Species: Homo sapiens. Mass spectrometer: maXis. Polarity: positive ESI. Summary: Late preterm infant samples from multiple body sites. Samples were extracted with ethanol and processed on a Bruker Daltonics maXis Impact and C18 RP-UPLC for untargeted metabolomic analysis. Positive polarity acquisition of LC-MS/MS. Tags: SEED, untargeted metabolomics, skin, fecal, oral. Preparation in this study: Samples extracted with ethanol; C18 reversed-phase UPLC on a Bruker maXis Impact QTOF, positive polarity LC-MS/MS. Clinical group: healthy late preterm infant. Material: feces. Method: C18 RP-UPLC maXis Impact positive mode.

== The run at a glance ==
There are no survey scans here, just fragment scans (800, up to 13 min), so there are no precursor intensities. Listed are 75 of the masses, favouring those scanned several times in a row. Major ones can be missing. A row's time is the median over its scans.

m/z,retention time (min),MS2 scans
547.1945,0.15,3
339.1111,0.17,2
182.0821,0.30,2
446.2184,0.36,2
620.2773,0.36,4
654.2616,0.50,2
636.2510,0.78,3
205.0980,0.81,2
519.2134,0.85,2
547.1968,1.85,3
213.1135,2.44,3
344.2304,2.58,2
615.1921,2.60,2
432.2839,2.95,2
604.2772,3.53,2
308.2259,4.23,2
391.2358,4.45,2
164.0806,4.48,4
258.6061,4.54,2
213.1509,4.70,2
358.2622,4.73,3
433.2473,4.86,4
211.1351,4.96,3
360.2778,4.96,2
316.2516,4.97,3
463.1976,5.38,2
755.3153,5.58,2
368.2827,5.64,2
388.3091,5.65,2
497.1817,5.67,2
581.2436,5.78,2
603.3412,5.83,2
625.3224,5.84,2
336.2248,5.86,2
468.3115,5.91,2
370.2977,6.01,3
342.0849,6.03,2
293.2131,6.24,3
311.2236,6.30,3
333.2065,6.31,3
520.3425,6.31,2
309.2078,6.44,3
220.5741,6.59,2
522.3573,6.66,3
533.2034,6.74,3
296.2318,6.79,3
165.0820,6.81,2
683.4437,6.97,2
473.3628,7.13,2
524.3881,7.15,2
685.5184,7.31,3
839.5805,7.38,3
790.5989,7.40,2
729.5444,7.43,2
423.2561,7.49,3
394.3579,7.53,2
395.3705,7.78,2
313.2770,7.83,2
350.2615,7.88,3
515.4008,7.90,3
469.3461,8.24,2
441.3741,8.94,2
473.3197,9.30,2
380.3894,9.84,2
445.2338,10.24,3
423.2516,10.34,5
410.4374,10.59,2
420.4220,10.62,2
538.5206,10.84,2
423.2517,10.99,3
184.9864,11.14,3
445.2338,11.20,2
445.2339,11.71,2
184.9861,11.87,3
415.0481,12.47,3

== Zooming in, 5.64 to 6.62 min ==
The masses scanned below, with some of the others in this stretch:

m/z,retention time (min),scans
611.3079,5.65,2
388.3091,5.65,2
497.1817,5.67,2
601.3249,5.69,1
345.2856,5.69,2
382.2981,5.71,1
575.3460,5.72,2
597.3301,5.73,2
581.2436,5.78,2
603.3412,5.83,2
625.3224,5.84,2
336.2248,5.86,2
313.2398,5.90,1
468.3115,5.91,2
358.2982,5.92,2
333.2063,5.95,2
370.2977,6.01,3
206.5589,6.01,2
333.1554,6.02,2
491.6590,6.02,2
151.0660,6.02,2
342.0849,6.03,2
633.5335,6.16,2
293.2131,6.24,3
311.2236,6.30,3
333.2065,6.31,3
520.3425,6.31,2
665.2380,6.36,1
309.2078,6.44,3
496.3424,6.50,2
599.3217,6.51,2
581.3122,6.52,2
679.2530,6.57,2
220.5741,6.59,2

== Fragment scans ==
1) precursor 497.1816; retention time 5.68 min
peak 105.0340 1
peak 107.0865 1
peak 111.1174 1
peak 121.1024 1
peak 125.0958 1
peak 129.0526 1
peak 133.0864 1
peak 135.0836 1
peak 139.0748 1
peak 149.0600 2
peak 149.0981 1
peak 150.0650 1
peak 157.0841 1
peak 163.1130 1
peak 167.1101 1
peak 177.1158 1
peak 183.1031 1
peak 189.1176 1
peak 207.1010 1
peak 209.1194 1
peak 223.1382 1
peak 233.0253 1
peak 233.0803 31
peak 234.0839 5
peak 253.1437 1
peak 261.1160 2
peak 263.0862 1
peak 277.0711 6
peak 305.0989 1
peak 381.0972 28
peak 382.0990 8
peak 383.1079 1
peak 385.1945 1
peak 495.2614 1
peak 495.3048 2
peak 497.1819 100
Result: Ion C25H30NaO9+, likely [M+Na]+ of C25H30O9; structure open. (p = 0.90). Class: Benzene and substituted derivatives.
Assigned peaks:
149.0600: C9H9O2+
381.0972: C19H18NaO7+
497.1819: C25H30NaO9+ (precursor)

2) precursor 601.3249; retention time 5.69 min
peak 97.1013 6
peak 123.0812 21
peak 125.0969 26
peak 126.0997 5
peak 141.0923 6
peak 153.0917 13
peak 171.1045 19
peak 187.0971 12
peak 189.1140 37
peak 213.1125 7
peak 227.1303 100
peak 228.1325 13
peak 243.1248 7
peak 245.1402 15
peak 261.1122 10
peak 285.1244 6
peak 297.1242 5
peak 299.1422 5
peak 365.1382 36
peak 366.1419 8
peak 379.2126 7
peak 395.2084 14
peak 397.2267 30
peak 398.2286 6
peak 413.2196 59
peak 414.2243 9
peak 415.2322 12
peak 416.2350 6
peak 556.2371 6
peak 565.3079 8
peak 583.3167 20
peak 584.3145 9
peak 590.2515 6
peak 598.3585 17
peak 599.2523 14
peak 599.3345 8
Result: Best ion formula, uncertain: C30H49O12+. (p = 0.78).
Assigned peaks:
97.1013: C7H13+
123.0812: C8H11O+
125.0969: C8H13O+
141.0923: C8H13O2+
153.0917: C9H13O2+
187.0971: C9H15O4+
189.1140: C9H17O4+
213.1125: C11H17O4+
227.1303: C12H19O4+
243.1248: C12H19O5+
245.1402: C12H21O5+
261.1122: C15H17O4+
299.1422: C22H19O+
379.2126: C21H31O6+
395.2084: C21H31O7+
397.2267: C21H33O7+
413.2196: C21H33O8+
415.2322: C21H35O8+
565.3079: C30H45O10+ (2 H2O lost)
583.3167: C30H47O11+ (H2O lost)

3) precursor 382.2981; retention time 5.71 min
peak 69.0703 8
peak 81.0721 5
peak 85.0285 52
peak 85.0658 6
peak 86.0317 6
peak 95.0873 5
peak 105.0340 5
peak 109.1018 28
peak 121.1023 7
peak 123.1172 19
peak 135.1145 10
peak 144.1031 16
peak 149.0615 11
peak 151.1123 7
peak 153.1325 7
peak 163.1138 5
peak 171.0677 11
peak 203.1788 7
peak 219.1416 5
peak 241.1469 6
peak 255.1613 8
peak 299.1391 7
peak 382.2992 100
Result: Ion formula C22H40NO4+; adduct and structure open. (p = 1.00).
Assigned peaks:
69.0703: C5H9+
85.0285: C4H5O2+
85.0658: C5H9O+
95.0873: C7H11+
105.0340: C7H5O+
109.1018: C8H13+
121.1023: C9H13+
123.1172: C9H15+
144.1031: C7H14NO2+
149.0615: C9H9O2+
151.1123: C10H15O+
163.1138: C11H15O+
203.1788: C15H23+
255.1613: C14H23O4+
382.2992: C22H40NO4+ (precursor)

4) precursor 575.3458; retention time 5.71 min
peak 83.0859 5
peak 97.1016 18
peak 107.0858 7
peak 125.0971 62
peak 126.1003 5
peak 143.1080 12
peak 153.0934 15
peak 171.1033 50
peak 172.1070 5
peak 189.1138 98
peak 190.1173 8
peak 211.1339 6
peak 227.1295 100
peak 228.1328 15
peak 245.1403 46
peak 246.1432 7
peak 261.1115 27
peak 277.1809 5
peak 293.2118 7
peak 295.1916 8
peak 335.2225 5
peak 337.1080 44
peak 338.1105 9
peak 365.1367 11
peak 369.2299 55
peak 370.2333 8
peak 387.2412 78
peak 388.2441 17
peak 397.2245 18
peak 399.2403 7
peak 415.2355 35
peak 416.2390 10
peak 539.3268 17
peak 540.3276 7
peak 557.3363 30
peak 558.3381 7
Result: Best ion formula, uncertain: C29H51O11+.
Assigned peaks:
83.0859: C6H11+
97.1016: C7H13+
107.0858: C8H11+
125.0971: C8H13O+
143.1080: C8H15O2+
171.1033: C9H15O3+
189.1138: C9H17O4+
211.1339: C12H19O3+
227.1295: C12H19O4+
245.1403: C12H21O5+
261.1115: C15H17O4+
277.1809: C17H25O3+
293.2118: C18H29O3+
295.1916: C17H27O4+
335.2225: C20H31O4+
369.2299: C20H33O6+
387.2412: C20H35O7+
397.2245: C21H33O7+
399.2403: C21H35O7+
415.2355: C21H35O8+
539.3268: C29H47O9+ (2 H2O lost)
557.3363: C29H49O10+ (H2O lost)

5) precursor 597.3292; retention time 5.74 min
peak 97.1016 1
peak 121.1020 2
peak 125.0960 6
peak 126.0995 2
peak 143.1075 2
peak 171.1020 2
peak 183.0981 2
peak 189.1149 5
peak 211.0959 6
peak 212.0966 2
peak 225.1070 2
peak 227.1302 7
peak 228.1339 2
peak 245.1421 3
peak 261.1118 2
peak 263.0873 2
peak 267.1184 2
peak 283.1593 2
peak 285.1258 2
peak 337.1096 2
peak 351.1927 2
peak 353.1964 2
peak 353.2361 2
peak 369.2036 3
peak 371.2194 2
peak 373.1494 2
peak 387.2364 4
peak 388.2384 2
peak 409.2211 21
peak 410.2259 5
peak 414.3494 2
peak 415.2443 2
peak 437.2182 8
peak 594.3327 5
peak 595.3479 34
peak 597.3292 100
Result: Ion formula C29H50NaO11+; adduct and structure open. (p = 0.98). Class: Glycerolipids.
Assigned peaks:
97.1016: C7H13+
121.1020: C9H13+
125.0960: C8H13O+
143.1075: C8H15O2+
171.1020: C9H15O3+
227.1302: C12H19O4+
263.0873: C21H11+
267.1184: C21H15+
337.1096: C11H22NaO10+
353.2361: C20H33O5+
371.2194: C21H32NaO4+
415.2443: C23H36NaO5+
437.2182: C21H34NaO8+
597.3292: C29H50NaO11+ (precursor)

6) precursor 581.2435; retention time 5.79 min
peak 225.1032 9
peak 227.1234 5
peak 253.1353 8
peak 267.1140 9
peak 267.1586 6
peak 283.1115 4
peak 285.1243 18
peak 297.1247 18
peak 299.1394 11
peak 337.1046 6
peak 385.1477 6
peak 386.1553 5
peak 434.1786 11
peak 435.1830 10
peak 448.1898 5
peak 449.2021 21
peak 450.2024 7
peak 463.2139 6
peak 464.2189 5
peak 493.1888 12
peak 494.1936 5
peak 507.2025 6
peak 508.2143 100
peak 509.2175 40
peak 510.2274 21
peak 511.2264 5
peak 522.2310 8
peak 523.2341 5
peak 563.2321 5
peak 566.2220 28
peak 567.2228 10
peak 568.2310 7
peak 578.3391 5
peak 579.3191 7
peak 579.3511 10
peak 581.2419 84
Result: Ion C33H33N4O6+, likely [M+H]+ of C33H32N4O6; structure open. (p = 0.78). Class: Tetrapyrroles and derivatives.
Assigned peaks:
225.1032: C14H13N2O+
227.1234: C7H19N2O6+
253.1353: C16H17N2O+
267.1140: C16H15N2O2+
285.1243: C16H17N2O3+
297.1247: C17H17N2O3+
299.1394: C17H19N2O3+
434.1786: C29H24NO3+
435.1830: C27H23N4O2+
449.2021: C28H25N4O2+
493.1888: C29H25N4O4+ (C4H8O2 lost)
507.2025: C30H27N4O4+ (C3H6O2 lost)
508.2143: C32H30NO5+ (CH3N3O lost)
510.2274: C32H32NO5+ (CHN3O lost)
511.2264: C31H31N2O5+ (C2H2N2O lost)
523.2341: C31H31N4O4+ (C2H2O2 lost)
563.2321: C33H31N4O5+ (H2O lost)
581.2419: C33H33N4O6+ (precursor)

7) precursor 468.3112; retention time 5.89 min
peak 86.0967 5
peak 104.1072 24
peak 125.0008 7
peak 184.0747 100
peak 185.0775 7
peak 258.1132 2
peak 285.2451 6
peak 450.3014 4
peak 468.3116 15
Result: Fragments are those of a lysophosphatidylcholine. Mass fits LPC 14:0, C22H46NO7P, as [M+H]+.
Assigned peaks:
86.0967: C5H12N+
104.1072: C5H14NO+
125.0008: C2H6O4P+
184.0747: C5H15NO4P+
285.2451: C17H33O3+
468.3116: C22H47NO7P+ (precursor)

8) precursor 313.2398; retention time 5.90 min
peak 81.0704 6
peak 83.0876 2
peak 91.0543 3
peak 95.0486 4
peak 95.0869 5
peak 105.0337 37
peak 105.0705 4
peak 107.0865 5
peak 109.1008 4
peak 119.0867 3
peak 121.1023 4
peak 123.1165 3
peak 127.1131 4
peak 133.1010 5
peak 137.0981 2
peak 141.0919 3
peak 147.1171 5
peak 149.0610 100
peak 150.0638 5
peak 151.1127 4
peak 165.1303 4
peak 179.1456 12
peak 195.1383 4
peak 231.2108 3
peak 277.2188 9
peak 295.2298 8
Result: Ion C18H33O4+, likely [M+H]+ of C18H32O4; structure open. (p = 0.73).
Assigned peaks:
81.0704: C6H9+
95.0869: C7H11+
105.0337: C7H5O+
105.0705: C8H9+
107.0865: C8H11+
109.1008: C8H13+
121.1023: C9H13+
133.1010: C10H13+
147.1171: C11H15+
149.0610: C9H9O2+
151.1127: C10H15O+
179.1456: C12H19O+
277.2188: C18H29O2+ (2 H2O lost)
295.2298: C18H31O3+ (H2O lost)

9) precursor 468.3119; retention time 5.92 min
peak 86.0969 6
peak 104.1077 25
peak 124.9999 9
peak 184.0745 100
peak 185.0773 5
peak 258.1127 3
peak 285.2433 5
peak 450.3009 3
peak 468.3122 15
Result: Level 3: LPC 14:0 | C22H46NO7P | [M+H]+.
Assigned peaks:
86.0969: C5H12N+
104.1077: C5H14NO+
124.9999: C2H6O4P+
184.0745: C5H15NO4P+
285.2433: C17H33O3+
468.3122: C22H47NO7P+ (precursor)

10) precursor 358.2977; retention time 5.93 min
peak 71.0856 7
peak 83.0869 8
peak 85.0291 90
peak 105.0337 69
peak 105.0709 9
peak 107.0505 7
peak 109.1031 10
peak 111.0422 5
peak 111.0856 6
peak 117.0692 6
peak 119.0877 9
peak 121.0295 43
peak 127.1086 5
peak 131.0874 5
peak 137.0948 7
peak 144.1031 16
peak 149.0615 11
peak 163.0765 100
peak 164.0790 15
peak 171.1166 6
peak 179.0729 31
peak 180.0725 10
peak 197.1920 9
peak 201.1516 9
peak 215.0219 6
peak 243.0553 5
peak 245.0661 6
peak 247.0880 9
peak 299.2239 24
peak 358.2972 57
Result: acylcarnitine; CAR 13:0; C20H39NO4; [M+H]+.
Assigned peaks:
71.0856: C5H11+
83.0869: C6H11+
85.0291: C4H5O2+
105.0337: C7H5O+
105.0709: C8H9+
107.0505: C7H7O+
109.1031: C8H13+
117.0692: C9H9+
121.0295: C7H5O2+
131.0874: C10H11+
144.1031: C7H14NO2+
149.0615: C9H9O2+
163.0765: C10H11O2+
171.1166: C13H15+
197.1920: C13H25O+
299.2239: C17H31O4+ (C3H9N lost)
358.2972: C20H40NO4+ (precursor)

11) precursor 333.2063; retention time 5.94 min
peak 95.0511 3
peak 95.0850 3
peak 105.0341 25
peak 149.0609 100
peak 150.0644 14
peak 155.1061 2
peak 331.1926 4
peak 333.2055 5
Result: Ion formula C18H30NaO4+; adduct and structure open. Another ion of the same compound would help confirm this. (p = 0.93).
Assigned peaks:
105.0341: C7H5O+
149.0609: C9H9O2+
333.2055: C18H30NaO4+ (precursor)

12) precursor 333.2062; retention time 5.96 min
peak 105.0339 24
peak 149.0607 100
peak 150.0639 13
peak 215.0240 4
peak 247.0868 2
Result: Ion formula C18H30NaO4+; adduct and structure open. Another ion of the same compound would help confirm this. (p = 0.95).
Assigned peaks:
105.0339: C7H5O+
149.0607: C9H9O2+

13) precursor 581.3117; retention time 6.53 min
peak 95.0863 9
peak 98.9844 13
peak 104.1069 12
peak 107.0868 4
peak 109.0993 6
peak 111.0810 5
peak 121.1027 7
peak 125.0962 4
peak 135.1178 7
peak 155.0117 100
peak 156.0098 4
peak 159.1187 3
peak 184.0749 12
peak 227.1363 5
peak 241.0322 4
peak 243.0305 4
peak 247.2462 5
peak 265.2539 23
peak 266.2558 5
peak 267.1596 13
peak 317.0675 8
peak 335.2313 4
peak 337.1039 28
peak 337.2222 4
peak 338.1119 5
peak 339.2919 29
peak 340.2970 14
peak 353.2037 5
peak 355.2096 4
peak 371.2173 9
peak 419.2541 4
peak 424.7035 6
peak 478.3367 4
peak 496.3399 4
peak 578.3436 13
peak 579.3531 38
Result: A weak lead: LPI 18:1, C27H51O12P, [M+H-H2O]+. A better scan would help confirm this. (p = 0.51).
Assigned peaks:
95.0863: C7H11+
98.9844: H4O4P+
111.0810: C7H11O+
121.1027: C9H13+
135.1178: C10H15+
155.0117: C3H8O5P+
265.2539: C18H33O+
267.1596: C15H23O4+
337.1039: C13H22O8P+
339.2919: C21H39O3+

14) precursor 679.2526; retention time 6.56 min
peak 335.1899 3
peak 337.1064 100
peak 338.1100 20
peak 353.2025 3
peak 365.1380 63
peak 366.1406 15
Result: Best ion formula, uncertain: C38H40NaO10+. Another ion of the same compound would help confirm this. (p = 0.55)

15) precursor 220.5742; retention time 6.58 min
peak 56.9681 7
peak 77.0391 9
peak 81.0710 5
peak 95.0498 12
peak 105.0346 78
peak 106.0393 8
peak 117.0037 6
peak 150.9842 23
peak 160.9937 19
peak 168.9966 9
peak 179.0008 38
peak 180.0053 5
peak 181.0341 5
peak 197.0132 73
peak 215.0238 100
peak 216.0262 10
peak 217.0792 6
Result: Unknown.

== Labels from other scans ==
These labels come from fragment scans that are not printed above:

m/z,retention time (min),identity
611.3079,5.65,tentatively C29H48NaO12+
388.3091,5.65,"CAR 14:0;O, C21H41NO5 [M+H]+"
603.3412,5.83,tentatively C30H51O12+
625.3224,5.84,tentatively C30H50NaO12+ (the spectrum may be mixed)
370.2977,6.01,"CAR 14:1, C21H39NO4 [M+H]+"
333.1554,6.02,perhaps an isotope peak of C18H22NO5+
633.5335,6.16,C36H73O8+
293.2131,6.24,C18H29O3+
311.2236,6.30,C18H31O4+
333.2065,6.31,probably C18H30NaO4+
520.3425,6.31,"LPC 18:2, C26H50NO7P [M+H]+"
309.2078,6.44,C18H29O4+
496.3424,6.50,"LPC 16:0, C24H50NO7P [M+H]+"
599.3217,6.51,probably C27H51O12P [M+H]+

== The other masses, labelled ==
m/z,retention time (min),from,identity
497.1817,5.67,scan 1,probably C25H30O9 [M+Na]+
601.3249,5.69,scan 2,tentatively C30H49O12+
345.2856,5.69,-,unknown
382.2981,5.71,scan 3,C22H40NO4+
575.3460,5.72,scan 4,tentatively C29H51O11+
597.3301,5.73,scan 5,C29H50NaO11+
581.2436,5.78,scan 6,probably C33H32N4O6 [M+H]+
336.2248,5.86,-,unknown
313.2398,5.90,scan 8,probably C18H32O4 [M+H]+
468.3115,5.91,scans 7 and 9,"LPC 14:0, C22H46NO7P [M+H]+"
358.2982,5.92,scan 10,"CAR 13:0, C20H39NO4 [M+H]+"
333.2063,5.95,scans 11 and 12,probably C18H30NaO4+
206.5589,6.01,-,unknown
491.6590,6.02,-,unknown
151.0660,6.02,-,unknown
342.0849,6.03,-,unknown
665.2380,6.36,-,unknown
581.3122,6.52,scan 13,"tentatively LPI 18:1, C27H51O12P [M+H-H2O]+"
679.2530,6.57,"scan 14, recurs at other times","tentatively C38H40NaO10+ (perhaps background, or a peak's tail)"
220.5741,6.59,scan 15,unknown